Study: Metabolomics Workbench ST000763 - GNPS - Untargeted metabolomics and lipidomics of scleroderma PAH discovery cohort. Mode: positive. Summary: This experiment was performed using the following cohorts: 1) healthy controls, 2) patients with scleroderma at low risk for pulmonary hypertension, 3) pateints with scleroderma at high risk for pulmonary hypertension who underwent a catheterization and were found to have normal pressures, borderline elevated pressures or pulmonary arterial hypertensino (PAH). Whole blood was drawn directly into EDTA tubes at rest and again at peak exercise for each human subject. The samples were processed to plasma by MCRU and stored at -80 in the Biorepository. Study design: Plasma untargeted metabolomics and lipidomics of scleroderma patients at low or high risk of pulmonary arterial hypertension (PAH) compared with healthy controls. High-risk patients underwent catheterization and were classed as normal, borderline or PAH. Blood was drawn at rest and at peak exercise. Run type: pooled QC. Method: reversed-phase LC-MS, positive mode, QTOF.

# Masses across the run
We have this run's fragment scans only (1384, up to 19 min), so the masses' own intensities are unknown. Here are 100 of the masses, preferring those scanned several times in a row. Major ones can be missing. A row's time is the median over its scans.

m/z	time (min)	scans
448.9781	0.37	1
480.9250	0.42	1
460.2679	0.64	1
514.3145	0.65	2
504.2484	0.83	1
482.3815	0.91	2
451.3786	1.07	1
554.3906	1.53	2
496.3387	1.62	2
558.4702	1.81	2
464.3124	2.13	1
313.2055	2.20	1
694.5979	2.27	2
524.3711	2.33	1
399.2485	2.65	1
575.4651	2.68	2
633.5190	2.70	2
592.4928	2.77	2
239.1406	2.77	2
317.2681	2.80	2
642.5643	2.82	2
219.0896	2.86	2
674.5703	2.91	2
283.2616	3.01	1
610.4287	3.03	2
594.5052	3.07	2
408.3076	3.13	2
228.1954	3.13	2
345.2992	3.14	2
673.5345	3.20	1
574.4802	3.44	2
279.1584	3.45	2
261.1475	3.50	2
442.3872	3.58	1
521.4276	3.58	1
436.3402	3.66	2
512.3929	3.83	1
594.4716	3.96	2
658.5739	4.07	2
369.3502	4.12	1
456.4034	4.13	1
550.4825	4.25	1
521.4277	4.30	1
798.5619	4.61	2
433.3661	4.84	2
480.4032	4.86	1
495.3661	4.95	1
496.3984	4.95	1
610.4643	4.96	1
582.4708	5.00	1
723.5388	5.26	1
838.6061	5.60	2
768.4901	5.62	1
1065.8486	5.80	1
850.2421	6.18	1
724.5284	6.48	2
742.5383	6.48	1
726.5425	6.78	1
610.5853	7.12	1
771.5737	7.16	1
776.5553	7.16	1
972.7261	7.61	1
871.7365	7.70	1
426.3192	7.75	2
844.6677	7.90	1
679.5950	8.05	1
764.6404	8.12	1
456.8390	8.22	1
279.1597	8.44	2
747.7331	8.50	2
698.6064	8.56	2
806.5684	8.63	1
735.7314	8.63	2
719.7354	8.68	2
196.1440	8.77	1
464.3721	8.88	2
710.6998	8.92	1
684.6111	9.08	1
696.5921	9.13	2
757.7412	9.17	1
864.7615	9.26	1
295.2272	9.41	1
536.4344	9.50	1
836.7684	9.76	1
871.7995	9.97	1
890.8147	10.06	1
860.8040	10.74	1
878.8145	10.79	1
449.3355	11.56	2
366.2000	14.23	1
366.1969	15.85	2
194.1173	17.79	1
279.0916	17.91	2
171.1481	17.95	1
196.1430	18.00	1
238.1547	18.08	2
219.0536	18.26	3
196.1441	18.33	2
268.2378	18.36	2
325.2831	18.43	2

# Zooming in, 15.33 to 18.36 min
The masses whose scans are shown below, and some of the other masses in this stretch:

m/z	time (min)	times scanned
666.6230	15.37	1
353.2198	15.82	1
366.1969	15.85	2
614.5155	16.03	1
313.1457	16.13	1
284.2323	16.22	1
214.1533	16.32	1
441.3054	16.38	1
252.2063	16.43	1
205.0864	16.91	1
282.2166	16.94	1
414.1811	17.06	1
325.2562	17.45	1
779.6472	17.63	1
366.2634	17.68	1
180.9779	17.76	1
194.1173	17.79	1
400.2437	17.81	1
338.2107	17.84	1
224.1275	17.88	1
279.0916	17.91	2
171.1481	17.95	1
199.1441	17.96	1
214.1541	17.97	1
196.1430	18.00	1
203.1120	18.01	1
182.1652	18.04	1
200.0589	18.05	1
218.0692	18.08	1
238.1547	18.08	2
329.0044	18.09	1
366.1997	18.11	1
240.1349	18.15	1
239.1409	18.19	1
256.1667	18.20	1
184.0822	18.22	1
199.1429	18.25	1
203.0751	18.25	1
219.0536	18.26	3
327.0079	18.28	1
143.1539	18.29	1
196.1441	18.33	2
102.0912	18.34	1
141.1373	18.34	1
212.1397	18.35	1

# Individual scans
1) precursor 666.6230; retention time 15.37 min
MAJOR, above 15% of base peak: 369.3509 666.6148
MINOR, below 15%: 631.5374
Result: Ion C45H80NO2+, likely [M+NH4]+ of C45H76O2; structure open. Class: Steroids and steroid derivatives.
Peaks: m/z 369.3509 C27H45+; m/z 666.6148 C45H80NO2+ (precursor)

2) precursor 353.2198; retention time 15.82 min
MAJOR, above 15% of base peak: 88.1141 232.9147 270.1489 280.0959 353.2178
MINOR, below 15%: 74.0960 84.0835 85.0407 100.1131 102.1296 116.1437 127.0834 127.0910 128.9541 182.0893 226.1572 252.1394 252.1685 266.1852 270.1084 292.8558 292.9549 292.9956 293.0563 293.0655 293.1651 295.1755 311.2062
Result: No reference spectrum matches. No formula scored well. Small ions: 116.1437 C7H18N+, 100.1131 C6H14N+, 85.0407 C3H5N2O+, 74.0960 C4H12N+.

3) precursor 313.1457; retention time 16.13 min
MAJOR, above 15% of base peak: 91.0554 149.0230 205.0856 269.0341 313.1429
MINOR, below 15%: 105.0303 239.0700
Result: [M+H]+ of C19H20O4; probably Benzyl butyl phthalate, CCCCOC(=O)c1ccccc1C(=O)OCc1ccccc1 or a near isomer. Class: Benzene and substituted derivatives.
Candidates for C19H20O4 [M+H]+, with the chance of each: Benzyl butyl phthalate, CCCCOC(=O)c1ccccc1C(=O)OCc1ccccc1 0.45; none of these 0.55
Peaks: m/z 91.0554 C7H7+; m/z 149.0230 C8H5O3+; m/z 205.0856 C12H13O3+; m/z 239.0700 C15H11O3+; m/z 313.1429 C19H21O4+ (precursor)

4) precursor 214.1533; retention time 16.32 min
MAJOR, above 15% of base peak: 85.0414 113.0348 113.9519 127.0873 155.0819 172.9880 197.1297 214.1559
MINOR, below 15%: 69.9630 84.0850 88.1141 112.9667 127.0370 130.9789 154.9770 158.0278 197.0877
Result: Ion C10H20N3O2+, likely [M+H]+ of C10H19N3O2; structure open.
Peaks: m/z 113.0348 C4H5N2O2+; m/z 127.0873 C6H11N2O+; m/z 155.0819 C7H11N2O2+; m/z 197.1297 C10H17N2O2+; m/z 214.1559 C10H20N3O2+ (precursor)

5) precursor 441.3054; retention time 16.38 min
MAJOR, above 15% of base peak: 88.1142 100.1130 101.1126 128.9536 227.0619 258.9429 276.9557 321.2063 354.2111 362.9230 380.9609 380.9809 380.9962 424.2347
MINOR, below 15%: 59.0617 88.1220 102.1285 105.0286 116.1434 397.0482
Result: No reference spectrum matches. No formula scored well. Small ions: 102.1285 C6H16N+, 100.1130 C6H14N+.

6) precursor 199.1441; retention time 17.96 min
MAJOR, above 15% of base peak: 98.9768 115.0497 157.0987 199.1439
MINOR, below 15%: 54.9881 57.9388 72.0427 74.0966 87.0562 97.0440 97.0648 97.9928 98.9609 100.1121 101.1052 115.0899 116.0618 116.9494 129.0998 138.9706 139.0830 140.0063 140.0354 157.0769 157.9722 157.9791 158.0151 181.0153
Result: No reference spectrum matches. No formula scored well. Losses from the precursor: C3H6 to 157.0987. Small ions: 115.0497 C4H7N2O2+, 100.1121 C6H14N+, 87.0562 C3H7N2O+, 74.0966 C4H12N+.

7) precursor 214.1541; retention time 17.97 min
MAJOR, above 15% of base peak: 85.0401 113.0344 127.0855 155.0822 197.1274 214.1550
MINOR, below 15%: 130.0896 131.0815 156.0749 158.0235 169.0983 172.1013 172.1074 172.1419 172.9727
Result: Ion formula probably C10H20N3O2+.
Peaks: m/z 85.0401 C3H5N2O+; m/z 113.0344 C4H5N2O2+; m/z 131.0815 C5H11N2O2+; m/z 155.0822 C7H11N2O2+; m/z 169.0983 C8H13N2O2+; m/z 172.1074 C7H14N3O2+; m/z 197.1274 C10H17N2O2+; m/z 214.1550 C10H20N3O2+ (precursor)

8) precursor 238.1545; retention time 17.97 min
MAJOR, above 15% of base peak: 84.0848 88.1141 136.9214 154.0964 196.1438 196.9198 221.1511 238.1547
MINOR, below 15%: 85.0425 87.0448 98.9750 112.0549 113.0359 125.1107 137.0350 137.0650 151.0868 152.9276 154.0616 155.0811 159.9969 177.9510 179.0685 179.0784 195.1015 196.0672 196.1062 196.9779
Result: Ion formula probably C12H20N3O2+. This ion alone may not settle the call.

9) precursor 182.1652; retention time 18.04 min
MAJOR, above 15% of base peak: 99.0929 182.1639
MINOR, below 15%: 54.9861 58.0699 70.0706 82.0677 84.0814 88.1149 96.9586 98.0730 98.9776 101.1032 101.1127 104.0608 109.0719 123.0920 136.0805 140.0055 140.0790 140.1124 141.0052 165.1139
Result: Ion C10H20N3+, likely [M+H]+ of C10H19N3; structure open.

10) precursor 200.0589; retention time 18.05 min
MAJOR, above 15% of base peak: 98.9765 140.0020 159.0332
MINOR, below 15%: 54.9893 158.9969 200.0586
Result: Likely calcium adduct ion: CaC7H14NO3+.

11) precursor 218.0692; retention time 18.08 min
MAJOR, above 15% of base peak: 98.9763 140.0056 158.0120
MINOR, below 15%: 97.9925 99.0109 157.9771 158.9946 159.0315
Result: Likely calcium adduct ion: CaC7H16NO4+.

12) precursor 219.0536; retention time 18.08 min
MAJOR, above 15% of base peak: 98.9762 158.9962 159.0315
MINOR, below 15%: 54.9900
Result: Likely metal adduct ion.

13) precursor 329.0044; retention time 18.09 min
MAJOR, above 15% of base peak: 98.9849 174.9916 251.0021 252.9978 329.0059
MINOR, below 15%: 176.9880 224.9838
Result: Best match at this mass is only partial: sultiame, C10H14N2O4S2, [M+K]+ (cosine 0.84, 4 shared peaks). No formula scored well.

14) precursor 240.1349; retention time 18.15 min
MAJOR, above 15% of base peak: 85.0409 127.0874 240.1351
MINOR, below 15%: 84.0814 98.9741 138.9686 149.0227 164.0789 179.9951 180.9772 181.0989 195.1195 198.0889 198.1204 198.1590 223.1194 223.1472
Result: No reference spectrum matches. No formula scored well. Losses from the precursor: C3H6 to 198.0889. Small ions: 127.0874 C6H11N2O+.

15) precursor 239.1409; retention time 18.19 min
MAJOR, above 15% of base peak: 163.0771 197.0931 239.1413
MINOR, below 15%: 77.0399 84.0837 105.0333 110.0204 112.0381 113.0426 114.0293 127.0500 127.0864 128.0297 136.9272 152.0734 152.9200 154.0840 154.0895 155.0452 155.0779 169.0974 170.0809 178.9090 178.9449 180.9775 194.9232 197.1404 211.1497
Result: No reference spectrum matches. No formula scored well. Small ions: 155.0452 C6H7N2O3+.

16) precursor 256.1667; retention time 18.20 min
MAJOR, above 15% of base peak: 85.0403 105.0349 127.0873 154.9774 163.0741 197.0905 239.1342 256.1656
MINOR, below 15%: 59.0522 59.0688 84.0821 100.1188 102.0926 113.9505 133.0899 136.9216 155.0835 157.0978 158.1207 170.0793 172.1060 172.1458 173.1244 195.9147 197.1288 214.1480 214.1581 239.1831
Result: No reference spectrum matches. No formula scored well. Losses from the precursor: C2H2O to 214.1581. Small ions: 127.0873 C6H11N2O+, 102.0926 C5H12NO+, 85.0403 C3H5N2O+.

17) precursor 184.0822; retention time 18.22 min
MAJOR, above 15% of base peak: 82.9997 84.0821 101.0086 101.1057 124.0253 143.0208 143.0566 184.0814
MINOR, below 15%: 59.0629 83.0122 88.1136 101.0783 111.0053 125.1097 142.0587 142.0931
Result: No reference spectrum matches. No formula scored well.

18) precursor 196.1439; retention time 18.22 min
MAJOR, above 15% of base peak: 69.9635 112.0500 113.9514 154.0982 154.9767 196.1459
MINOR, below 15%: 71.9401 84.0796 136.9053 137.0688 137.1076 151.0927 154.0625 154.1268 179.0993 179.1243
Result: Ion formula probably C10H18N3O+. This ion alone may not settle the call.

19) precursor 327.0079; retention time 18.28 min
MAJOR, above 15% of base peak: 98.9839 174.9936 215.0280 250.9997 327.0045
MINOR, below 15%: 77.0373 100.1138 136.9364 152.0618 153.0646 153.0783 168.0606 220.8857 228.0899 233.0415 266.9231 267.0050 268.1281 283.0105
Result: Ion formula probably C9H19Cl3O4P+. This scan alone may not settle the call.
Candidates for C9H18Cl3O4P [M+H]+, with the chance of each: Tris(2-chloropropyl) phosphate, CC(Cl)COP(=O)(OCC(C)Cl)OCC(C)Cl 0.28; Tris(1-chloro-2-propyl)phosphate, CC(CCl)OP(=O)(OC(C)CCl)OC(C)CCl 0.12; bis(1-chloropropan-2-yl) 2-chloropropyl phosphate, CC(Cl)COP(=O)(OC(C)CCl)OC(C)CCl 0.04; 1-chloropropan-2-yl bis(2-chloropropyl) phosphate, CC(Cl)COP(=O)(OCC(C)Cl)OC(C)CCl 0.03; Tris(3-chloropropyl) phosphate, O=P(OCCCCl)(OCCCCl)OCCCCl 0.03; none of these 0.50

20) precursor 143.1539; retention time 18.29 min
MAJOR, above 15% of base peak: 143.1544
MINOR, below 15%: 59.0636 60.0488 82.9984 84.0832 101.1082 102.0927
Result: Ion C8H19N2+, likely [M+H]+ of C8H18N2; structure open.

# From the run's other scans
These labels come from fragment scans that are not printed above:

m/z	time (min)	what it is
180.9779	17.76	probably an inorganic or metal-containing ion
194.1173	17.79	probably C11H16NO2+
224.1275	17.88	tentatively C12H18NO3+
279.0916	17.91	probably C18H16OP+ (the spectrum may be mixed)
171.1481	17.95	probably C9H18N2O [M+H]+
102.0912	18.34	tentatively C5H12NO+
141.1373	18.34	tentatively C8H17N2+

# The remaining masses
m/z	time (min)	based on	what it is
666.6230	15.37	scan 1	probably C45H76O2 [M+NH4]+
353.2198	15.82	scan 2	unknown
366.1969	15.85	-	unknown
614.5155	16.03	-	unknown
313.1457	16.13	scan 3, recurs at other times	likely Benzyl butyl phthalate or an isomer, C19H20O4 [M+H]+, usually a lab contaminant (perhaps background, or a peak's tail)
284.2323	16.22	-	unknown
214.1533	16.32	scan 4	probably C10H19N3O2 [M+H]+
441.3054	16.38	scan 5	unknown
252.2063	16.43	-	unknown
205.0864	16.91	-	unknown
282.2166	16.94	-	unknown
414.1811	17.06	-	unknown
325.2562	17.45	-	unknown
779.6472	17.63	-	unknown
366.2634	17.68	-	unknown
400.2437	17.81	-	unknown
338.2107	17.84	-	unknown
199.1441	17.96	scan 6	unknown
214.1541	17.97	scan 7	tentatively C10H20N3O2+
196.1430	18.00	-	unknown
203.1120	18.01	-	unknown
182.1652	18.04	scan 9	probably C10H19N3 [M+H]+
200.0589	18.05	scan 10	probably a calcium adduct ion
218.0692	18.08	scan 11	probably a calcium adduct ion
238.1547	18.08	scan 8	tentatively C12H20N3O2+
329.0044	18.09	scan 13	unknown
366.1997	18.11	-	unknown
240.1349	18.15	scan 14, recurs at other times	unknown (perhaps background, or a peak's tail)
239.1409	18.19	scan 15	unknown
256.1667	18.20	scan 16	unknown
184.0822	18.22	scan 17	unknown
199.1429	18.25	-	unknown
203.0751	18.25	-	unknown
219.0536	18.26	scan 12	probably a metal adduct ion
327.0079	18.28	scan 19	tentatively C9H19Cl3O4P+
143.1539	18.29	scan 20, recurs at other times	probably C8H18N2 [M+H]+ (perhaps background, or a peak's tail)
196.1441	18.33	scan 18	tentatively C10H18N3O+
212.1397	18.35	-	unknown